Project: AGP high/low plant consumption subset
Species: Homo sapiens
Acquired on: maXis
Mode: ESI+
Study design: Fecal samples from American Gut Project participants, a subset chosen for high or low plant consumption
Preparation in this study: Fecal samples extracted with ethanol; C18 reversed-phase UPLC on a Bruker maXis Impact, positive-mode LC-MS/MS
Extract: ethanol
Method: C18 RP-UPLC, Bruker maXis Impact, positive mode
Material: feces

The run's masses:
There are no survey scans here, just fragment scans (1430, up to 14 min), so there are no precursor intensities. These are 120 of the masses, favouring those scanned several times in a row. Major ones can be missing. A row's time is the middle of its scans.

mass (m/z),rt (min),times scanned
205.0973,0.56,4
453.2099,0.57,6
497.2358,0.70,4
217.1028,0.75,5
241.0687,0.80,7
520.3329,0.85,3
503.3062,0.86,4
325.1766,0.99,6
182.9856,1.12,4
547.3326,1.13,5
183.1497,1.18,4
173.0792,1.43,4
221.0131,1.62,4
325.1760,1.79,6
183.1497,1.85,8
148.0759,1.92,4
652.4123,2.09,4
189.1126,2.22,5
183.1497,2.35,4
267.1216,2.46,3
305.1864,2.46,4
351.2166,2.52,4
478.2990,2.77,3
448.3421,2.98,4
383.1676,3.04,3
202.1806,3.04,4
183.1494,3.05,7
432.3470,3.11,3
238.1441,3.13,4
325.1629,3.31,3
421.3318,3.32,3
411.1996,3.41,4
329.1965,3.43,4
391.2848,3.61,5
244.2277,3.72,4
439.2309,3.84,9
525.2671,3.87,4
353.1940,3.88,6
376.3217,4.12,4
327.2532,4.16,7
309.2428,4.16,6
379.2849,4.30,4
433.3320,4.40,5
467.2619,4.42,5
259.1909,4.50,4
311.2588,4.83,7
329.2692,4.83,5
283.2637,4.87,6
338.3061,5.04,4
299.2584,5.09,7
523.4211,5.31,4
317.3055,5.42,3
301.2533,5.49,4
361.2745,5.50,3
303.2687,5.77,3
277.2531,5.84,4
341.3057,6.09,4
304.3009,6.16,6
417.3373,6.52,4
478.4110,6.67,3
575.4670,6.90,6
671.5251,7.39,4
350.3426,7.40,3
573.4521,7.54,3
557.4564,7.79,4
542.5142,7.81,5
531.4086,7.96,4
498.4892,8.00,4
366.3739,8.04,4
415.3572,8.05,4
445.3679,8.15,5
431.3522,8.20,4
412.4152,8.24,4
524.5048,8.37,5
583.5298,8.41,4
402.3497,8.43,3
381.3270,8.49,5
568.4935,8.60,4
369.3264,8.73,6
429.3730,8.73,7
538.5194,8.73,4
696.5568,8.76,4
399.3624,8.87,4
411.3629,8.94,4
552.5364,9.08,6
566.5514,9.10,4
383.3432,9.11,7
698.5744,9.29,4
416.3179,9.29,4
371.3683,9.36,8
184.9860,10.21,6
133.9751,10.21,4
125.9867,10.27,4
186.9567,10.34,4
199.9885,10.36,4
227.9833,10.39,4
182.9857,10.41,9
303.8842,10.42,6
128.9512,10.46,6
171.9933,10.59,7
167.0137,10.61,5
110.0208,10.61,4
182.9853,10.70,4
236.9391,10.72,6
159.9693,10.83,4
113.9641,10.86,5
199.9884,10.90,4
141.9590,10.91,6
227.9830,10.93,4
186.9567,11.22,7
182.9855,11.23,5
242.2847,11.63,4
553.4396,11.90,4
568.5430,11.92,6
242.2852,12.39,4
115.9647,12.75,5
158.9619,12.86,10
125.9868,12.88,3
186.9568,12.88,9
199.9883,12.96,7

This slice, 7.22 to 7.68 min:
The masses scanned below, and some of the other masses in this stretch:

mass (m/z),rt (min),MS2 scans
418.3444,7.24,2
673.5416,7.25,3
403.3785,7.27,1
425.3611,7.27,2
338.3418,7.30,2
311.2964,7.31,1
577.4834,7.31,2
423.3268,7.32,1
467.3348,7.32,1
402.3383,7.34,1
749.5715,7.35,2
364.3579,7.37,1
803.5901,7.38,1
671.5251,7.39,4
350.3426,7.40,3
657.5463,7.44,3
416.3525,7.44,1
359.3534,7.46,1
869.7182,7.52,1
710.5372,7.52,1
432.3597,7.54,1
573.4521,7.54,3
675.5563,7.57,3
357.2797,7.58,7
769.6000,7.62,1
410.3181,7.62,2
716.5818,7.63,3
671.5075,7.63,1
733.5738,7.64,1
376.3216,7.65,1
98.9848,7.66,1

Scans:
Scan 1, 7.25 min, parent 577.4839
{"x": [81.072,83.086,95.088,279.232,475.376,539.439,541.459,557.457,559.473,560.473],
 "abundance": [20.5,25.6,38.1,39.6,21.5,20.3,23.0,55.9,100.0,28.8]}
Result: Ion formula probably C36H65O5+.

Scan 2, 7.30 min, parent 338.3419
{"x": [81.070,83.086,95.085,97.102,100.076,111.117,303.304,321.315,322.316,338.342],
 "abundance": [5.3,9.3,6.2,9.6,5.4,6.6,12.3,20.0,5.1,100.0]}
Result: Tentatively the lipid FA 22:1 amide (C22H43NO, [M+H]+).
Assigned peaks: 338.342: C22H44NO+ (precursor) | 111.117: C8H15+ | 100.076: C5H10NO+ | 97.102: C7H13+ | 95.085: C7H11+ | 83.086: C6H11+ | 81.070: C6H9+

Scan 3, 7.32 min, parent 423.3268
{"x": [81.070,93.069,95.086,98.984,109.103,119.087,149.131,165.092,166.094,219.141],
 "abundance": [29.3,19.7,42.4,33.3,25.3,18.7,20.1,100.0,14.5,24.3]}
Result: Ion formula probably C29H43O2+. The call may need more than this one scan.
Assigned peaks: 165.092: C10H13O2+ | 95.086: C7H11+ | 93.069: C7H9+ | 81.070: C6H9+

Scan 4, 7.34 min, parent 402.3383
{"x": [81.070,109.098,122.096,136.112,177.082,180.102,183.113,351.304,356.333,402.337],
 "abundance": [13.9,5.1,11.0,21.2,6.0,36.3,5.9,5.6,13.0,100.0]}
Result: Precursor loses CH2O2 to 356.333. Small ions: 136.112 C9H14N+, 81.070 C6H9+. No confident formula. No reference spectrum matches.

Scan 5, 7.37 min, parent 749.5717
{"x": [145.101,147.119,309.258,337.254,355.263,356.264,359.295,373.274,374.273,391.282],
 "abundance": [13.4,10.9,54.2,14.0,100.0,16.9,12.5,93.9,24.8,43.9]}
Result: No confident formula. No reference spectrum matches.

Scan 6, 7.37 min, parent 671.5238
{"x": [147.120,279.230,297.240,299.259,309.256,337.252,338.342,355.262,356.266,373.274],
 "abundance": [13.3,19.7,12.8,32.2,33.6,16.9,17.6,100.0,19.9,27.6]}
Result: No confident formula. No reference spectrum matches.

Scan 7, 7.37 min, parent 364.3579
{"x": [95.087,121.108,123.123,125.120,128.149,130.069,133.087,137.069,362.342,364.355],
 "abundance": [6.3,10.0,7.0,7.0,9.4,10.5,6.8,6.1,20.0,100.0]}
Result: No confident formula. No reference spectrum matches.

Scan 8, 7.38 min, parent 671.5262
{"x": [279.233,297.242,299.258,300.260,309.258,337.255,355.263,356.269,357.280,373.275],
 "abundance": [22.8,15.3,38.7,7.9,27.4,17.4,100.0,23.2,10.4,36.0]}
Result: Likely formula C42H70O6 ([M+H]+, ion C42H71O6+).

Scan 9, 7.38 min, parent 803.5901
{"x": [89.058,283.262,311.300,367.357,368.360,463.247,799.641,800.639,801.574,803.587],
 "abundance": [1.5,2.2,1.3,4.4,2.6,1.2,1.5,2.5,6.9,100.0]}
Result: No confident formula. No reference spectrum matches.

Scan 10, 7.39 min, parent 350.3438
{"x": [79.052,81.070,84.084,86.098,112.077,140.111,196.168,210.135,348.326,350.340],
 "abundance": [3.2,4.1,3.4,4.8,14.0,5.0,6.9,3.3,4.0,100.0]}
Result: Small ions: 81.070 C6H9+. No confident formula. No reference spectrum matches.

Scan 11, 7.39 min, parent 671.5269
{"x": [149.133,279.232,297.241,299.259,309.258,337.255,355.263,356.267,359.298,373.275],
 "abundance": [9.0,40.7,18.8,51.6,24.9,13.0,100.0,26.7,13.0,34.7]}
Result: Likely formula C42H70O6 ([M+H]+, ion C42H71O6+).

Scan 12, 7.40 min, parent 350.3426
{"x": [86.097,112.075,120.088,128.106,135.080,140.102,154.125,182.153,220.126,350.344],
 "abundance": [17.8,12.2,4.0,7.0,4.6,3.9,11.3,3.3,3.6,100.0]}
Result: Tentatively the lipid FA 18:1 amide of piperidine (C23H43NO, [M+H]+).

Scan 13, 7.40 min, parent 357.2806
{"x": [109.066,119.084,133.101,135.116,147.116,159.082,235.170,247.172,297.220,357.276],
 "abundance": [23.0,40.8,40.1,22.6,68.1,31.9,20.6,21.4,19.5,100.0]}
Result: Small ions: 109.066 C7H9O+. No confident formula. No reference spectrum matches.

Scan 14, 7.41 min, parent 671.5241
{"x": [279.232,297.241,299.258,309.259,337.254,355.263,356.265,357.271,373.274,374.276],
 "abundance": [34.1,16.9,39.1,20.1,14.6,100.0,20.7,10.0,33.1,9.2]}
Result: Likely formula C42H70O6 ([M+H]+, ion C42H71O6+).

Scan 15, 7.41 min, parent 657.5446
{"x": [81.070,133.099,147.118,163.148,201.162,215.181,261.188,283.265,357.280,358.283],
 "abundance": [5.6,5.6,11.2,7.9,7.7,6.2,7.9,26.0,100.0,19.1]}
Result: Ion formula probably C42H73O5+. The call may need more than this one scan.
Candidates for C42H72O5 [M+H]+, with the chance of each: CCCCCCCCC=CCCCCCCCC(=O)OC1CCC2(C)C(CCC3C2CC(O)C2(C)C(C(C)CCC(=O)O)CCC32)C1: 15% | CCCCCCCCC=CCCCCCCCC(=O)OC1CCC2(C)C(C1)CC(O)C1C2CCC2(C)C(C(C)CCC(=O)O)CCC12 (in silico): 4% | none of these: 81%
Assigned peaks: 357.280: C24H37O2+ | 283.265: C18H35O2+ | 215.181: C16H23+ | 163.148: C12H19+ | 147.118: C11H15+ | 81.070: C6H9+

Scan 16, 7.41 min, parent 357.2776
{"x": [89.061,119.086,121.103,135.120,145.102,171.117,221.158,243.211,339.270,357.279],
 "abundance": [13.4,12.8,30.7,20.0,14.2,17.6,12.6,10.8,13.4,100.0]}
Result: Small ions: 171.117 C13H15+, 119.086 C9H11+. No confident formula. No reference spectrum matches.

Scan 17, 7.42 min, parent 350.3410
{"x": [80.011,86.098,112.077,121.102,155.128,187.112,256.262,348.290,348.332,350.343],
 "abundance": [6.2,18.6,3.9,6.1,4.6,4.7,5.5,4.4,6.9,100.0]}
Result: Small ions: 121.102 C9H13+. No confident formula. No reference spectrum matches.

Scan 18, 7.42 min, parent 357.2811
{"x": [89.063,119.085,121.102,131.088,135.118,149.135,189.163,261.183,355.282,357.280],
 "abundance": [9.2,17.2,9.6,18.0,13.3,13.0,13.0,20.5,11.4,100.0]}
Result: Small ions: 121.102 C9H13+. No confident formula. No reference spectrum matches.

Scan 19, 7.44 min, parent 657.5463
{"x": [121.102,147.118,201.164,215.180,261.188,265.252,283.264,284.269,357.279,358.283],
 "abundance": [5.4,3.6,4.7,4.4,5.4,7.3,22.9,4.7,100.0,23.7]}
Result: Likely formula C42H72O5 ([M+H]+, ion C42H73O5+). Class: Steroids and steroid derivatives.
Assigned peaks: 357.279: C24H37O2+ | 283.264: C18H35O2+ | 215.180: C16H23+ | 201.164: C15H21+ | 121.102: C9H13+

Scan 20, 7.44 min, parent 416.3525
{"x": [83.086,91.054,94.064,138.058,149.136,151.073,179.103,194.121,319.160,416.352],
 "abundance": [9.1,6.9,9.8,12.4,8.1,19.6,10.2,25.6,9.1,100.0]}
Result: Small ions: 83.086 C6H11+. No confident formula. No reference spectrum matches.

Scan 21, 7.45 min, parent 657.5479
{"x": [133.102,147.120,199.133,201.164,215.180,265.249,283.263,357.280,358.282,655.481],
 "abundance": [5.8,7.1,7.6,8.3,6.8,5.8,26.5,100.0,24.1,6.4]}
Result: Likely formula C42H72O5 ([M+H]+, ion C42H73O5+). Class: Steroids and steroid derivatives.
Assigned peaks: 357.280: C24H37O2+ | 215.180: C16H23+ | 201.164: C15H21+ | 199.133: C11H19O3+ | 133.102: C10H13+

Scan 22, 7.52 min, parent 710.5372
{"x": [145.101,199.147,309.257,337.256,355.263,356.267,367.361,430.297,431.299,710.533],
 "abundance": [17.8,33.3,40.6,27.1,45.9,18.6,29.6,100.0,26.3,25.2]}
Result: No confident formula. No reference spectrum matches.

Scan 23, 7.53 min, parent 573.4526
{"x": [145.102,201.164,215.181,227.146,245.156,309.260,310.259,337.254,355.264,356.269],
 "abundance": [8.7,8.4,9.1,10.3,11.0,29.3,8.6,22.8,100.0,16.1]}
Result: Likely formula C36H60O5 ([M+H]+, ion C36H61O5+). Class: Steroids and steroid derivatives.
Candidates for C36H60O5 [M+H]+, with the chance of each: CCCCCCCCCCCC(=O)OC1CCC2(C)C(CCC3C2CC(=O)C2(C)C(C(C)CCC(=O)O)CCC32)C1 (in silico): 9% | CCCCCCCCCCCC(=O)OC(=O)CCC(C)C1CCC2C3CCC4CC(O)CCC4(C)C3CC(=O)C12C (in silico): 4% | none of these: 87%
Assigned peaks: 355.264: C24H35O2+ | 215.181: C16H23+ | 201.164: C15H21+ | 145.102: C11H13+

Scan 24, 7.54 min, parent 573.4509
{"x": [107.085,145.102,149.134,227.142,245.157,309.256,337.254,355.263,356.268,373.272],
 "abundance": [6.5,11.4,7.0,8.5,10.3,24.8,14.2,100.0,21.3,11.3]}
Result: Small ions: 145.102 C11H13+, 107.085 C8H11+. No confident formula. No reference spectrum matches.

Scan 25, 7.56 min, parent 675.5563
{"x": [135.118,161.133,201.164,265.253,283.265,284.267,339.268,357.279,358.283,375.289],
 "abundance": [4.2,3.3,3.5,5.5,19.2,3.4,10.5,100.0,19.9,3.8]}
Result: Likely formula C42H74O6 ([M+H]+, ion C42H75O6+). Class: Steroids and steroid derivatives.
Candidates for C42H74O6 [M+H]+, with the chance of each: CCCCCCC(O)CCCCCCCCCCC(=O)OC1CCC2(C)C(CCC3C2CC(O)C2(C)C(C(C)CCC(=O)O)CCC32)C1 (in silico): 8% | CCCCCCC(O)CCCCCCCCCCC(=O)OC1CCC2(C)C(C1)CC(O)C1C2CCC2(C)C(C(C)CCC(=O)O)CCC12 (in silico): 6% | none of these: 86%
Assigned peaks: 357.279: C24H37O2+ | 283.265: C18H35O2+ | 265.253: C18H33O+ | 135.118: C10H15+

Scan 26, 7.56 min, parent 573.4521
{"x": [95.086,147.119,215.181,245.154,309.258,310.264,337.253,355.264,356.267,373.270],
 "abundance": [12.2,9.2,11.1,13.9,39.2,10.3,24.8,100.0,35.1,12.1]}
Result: Likely formula C36H60O5 ([M+H]+, ion C36H61O5+).

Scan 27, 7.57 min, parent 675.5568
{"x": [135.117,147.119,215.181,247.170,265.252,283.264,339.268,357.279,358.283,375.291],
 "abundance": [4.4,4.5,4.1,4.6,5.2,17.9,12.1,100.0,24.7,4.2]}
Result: Likely formula C42H74O6 ([M+H]+, ion C42H75O6+).

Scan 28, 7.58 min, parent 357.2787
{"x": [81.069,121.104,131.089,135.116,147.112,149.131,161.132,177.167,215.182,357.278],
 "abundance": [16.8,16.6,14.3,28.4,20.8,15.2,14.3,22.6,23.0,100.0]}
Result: No confident formula. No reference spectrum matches.

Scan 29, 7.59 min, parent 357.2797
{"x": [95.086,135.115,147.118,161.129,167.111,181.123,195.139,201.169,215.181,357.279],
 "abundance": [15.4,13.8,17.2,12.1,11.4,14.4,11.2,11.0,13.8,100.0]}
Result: Ion formula C24H37O2+; adduct and structure open. Possibly formed in the source.

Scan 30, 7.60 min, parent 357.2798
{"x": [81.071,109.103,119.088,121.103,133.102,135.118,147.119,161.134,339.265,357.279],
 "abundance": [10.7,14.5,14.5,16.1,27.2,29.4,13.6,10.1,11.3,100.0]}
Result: Ion formula C24H37O2+; adduct and structure open. Possibly formed in the source.

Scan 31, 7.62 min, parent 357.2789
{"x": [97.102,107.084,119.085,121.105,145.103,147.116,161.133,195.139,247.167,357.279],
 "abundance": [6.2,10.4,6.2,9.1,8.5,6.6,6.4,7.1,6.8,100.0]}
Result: Ion formula C24H37O2+; adduct and structure open. Possibly formed in the source.

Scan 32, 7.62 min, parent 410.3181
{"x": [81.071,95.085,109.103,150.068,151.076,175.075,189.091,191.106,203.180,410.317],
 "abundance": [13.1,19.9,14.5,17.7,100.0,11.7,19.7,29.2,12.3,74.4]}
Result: Small ions: 151.076 C9H11O2+, 95.085 C7H11+. Formula candidates: C24H45NO2P+, score 0.08. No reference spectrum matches.

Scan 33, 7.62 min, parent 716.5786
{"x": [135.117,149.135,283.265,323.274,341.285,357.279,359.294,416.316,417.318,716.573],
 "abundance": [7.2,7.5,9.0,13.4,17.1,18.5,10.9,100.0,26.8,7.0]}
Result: Small ions: 135.117 C10H15+. No confident formula. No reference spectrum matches.

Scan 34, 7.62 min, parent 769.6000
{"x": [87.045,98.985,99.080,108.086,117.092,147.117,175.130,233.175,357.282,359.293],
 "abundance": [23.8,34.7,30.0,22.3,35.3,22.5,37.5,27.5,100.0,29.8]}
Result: Small ions: 147.117 C11H15+, 87.045 C4H7O2+. No confident formula. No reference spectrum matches.

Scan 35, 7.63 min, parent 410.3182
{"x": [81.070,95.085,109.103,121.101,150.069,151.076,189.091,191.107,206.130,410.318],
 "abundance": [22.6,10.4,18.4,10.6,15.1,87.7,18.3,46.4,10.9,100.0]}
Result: Small ions: 151.076 C9H11O2+, 95.085 C7H11+, 81.070 C6H9+. No confident formula. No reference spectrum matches.

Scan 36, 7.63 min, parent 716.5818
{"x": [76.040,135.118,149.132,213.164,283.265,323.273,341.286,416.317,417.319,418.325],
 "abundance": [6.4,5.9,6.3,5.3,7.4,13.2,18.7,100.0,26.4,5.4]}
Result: Likely formula C44H77NO6 ([M+H]+, ion C44H78NO6+). Class: Steroids and steroid derivatives.
Candidates for C44H77NO6 [M+H]+, with the chance of each: CCCCCCC(O)CCCCCCCCCCC(=O)OC1CCC2(C)C(CCC3C2CCC2(C)C(C(C)CCC(=O)NCC(=O)O)CCC32)C1 (in silico): 17% | none of these: 83%
Assigned peaks: 416.317: C26H42NO3+ | 341.286: C24H37O+ | 283.265: C18H35O2+ | 213.164: C16H21+ | 149.132: C11H17+ | 135.118: C10H15+ | 76.040: C2H6NO2+

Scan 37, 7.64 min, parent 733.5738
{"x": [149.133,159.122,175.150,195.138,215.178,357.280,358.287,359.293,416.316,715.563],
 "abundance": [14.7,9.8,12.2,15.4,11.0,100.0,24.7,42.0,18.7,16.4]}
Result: Small ions: 149.133 C11H17+. No confident formula. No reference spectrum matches.

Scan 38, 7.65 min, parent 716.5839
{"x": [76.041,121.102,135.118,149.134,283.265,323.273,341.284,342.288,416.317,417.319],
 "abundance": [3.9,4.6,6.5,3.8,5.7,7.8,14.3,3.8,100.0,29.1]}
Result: Likely formula C44H77NO6 ([M+H]+, ion C44H78NO6+). Class: Steroids and steroid derivatives.
Candidates for C44H77NO6 [M+H]+, with the chance of each: CCCCCCC(O)CCCCCCCCCCC(=O)OC1CCC2(C)C(CCC3C2CCC2(C)C(C(C)CCC(=O)NCC(=O)O)CCC32)C1 (in silico): 17% | none of these: 83%
Assigned peaks: 416.317: C26H42NO3+ | 283.265: C18H35O2+ | 135.118: C10H15+ | 121.102: C9H13+

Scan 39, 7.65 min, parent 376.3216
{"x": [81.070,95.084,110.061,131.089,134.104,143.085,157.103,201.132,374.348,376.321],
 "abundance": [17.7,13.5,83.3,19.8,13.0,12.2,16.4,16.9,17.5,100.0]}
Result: Likely formula C24H41NO2 ([M+H]+, ion C24H42NO2+).

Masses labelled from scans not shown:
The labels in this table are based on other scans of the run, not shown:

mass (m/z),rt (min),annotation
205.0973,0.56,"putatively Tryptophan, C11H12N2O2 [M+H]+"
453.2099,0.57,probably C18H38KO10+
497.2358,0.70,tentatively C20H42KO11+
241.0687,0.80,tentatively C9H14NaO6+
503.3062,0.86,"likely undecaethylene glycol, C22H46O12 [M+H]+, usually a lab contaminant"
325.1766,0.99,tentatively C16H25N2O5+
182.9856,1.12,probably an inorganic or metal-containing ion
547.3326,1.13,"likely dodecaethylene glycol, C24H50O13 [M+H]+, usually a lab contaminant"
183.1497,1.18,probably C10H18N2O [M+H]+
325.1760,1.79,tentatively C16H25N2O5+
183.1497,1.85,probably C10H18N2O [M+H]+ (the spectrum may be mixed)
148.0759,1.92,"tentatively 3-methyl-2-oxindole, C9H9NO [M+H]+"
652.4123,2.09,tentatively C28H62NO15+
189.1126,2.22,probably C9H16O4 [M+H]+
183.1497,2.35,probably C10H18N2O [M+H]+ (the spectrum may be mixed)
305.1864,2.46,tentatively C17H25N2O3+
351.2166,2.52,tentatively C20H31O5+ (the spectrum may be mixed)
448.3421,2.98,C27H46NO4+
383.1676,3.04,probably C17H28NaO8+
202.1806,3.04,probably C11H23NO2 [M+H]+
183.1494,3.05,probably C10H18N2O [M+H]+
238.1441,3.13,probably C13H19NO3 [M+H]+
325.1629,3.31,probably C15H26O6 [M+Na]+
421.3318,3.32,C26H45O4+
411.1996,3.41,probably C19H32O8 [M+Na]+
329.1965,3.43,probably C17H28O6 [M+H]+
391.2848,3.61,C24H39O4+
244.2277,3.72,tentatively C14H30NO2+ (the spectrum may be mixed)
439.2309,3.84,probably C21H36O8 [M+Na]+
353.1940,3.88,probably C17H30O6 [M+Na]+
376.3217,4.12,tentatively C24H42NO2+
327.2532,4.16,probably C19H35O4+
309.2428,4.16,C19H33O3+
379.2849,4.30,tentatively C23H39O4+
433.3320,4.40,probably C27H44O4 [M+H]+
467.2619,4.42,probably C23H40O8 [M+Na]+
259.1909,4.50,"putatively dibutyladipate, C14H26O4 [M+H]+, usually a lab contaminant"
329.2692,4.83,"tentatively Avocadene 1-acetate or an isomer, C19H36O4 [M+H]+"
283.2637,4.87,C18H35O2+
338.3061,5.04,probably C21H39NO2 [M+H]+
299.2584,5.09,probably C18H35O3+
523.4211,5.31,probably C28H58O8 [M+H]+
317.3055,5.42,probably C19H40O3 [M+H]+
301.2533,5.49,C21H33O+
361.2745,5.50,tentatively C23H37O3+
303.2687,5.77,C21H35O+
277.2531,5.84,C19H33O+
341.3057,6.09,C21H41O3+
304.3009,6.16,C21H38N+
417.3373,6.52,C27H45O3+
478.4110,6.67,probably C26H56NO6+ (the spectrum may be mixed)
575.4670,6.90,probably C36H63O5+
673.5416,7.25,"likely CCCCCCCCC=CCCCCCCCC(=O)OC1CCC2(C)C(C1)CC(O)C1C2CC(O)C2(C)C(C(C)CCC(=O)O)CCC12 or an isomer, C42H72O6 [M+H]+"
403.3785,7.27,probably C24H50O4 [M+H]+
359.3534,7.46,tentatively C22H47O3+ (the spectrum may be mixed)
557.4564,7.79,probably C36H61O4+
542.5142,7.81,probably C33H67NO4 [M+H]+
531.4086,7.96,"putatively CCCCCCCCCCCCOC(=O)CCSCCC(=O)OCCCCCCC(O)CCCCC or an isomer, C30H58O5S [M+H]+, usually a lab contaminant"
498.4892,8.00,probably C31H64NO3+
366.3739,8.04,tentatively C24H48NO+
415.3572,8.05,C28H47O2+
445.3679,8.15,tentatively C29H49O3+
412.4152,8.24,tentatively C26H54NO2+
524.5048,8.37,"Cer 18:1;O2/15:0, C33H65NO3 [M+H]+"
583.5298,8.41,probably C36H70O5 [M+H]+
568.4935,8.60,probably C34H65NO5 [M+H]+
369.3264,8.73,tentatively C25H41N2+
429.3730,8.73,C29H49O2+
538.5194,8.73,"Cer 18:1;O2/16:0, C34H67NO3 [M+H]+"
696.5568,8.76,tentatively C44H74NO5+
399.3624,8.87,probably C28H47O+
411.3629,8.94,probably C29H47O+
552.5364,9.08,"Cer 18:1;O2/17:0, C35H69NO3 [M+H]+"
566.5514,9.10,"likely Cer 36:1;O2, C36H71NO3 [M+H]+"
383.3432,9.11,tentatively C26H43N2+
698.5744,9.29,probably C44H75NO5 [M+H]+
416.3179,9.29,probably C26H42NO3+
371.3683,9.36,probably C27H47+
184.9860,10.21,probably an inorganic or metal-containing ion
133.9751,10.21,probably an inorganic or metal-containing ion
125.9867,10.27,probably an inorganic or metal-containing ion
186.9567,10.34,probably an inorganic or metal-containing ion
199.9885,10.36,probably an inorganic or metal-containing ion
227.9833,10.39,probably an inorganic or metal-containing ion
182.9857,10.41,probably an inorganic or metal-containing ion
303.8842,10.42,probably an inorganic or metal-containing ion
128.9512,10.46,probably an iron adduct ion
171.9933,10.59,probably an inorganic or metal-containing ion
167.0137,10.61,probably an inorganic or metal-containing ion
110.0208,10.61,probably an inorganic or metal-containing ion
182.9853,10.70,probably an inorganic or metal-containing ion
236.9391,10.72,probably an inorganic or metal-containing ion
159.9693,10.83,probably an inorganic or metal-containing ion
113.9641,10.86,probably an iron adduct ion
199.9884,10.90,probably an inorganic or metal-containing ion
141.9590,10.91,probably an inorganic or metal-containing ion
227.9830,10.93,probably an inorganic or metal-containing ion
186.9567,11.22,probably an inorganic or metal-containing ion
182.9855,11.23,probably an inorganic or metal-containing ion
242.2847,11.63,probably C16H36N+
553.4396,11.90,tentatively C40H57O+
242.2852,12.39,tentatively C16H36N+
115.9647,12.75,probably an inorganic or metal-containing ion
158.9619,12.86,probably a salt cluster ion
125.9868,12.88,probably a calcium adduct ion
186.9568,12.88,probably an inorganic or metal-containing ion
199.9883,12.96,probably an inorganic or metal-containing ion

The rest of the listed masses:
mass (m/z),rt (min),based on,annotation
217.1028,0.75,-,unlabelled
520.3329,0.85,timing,"probably [M+NH4]+ of the molecule that gives 503.3062 (likely undecaethylene glycol), usually a lab contaminant"
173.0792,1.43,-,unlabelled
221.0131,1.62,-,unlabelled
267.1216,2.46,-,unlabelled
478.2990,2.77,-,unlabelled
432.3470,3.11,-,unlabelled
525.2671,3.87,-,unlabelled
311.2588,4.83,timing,probably [M+H-H2O]+ of the molecule that gives 329.2692 (tentatively Avocadene 1-acetate or an isomer)
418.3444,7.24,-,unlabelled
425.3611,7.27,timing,probably [M+Na]+ of the molecule that gives 403.3785 (C24H50O4)
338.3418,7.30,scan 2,"tentatively FA 22:1 amide, C22H43NO [M+H]+, usually a lab contaminant"
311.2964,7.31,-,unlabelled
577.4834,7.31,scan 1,tentatively C36H65O5+
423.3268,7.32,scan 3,tentatively C29H43O2+
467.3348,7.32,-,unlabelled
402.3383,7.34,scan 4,unlabelled
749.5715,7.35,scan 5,unlabelled
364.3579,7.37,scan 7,unlabelled
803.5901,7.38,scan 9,unlabelled
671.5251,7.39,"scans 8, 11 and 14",probably C42H70O6 [M+H]+
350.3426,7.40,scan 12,"tentatively FA 18:1 amide of piperidine, C23H43NO [M+H]+"
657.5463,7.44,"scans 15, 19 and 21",probably C42H72O5 [M+H]+
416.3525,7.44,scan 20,unlabelled
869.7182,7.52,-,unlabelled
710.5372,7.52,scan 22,unlabelled
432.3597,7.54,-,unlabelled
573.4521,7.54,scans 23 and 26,probably C36H60O5 [M+H]+
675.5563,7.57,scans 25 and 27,probably C42H74O6 [M+H]+
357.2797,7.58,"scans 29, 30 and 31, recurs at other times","probably C24H37O2+ (perhaps background, or a peak's tail)"
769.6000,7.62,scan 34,unlabelled
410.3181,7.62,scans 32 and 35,unlabelled
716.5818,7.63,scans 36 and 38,probably C44H77NO6 [M+H]+
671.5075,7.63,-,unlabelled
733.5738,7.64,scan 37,unlabelled
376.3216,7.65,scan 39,probably C24H41NO2 [M+H]+
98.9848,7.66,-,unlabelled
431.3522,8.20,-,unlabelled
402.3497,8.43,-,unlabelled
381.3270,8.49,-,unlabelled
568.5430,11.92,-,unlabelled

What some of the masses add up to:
- At 0.86 min, 2 masses probably come from one molecule, likely undecaethylene glycol (C22H46O12), usually a lab contaminant: 503.3062 [M+H]+ and 520.3329 [M+NH4]+.
- At 4.83 min, 2 masses probably come from one molecule, tentatively Avocadene 1-acetate or an isomer (C19H36O4): 329.2692 [M+H]+ and 311.2588 [M+H-H2O]+.
- At 7.27 min, 2 masses probably come from one molecule, C24H50O4: 403.3785 [M+H]+ and 425.3611 [M+Na]+.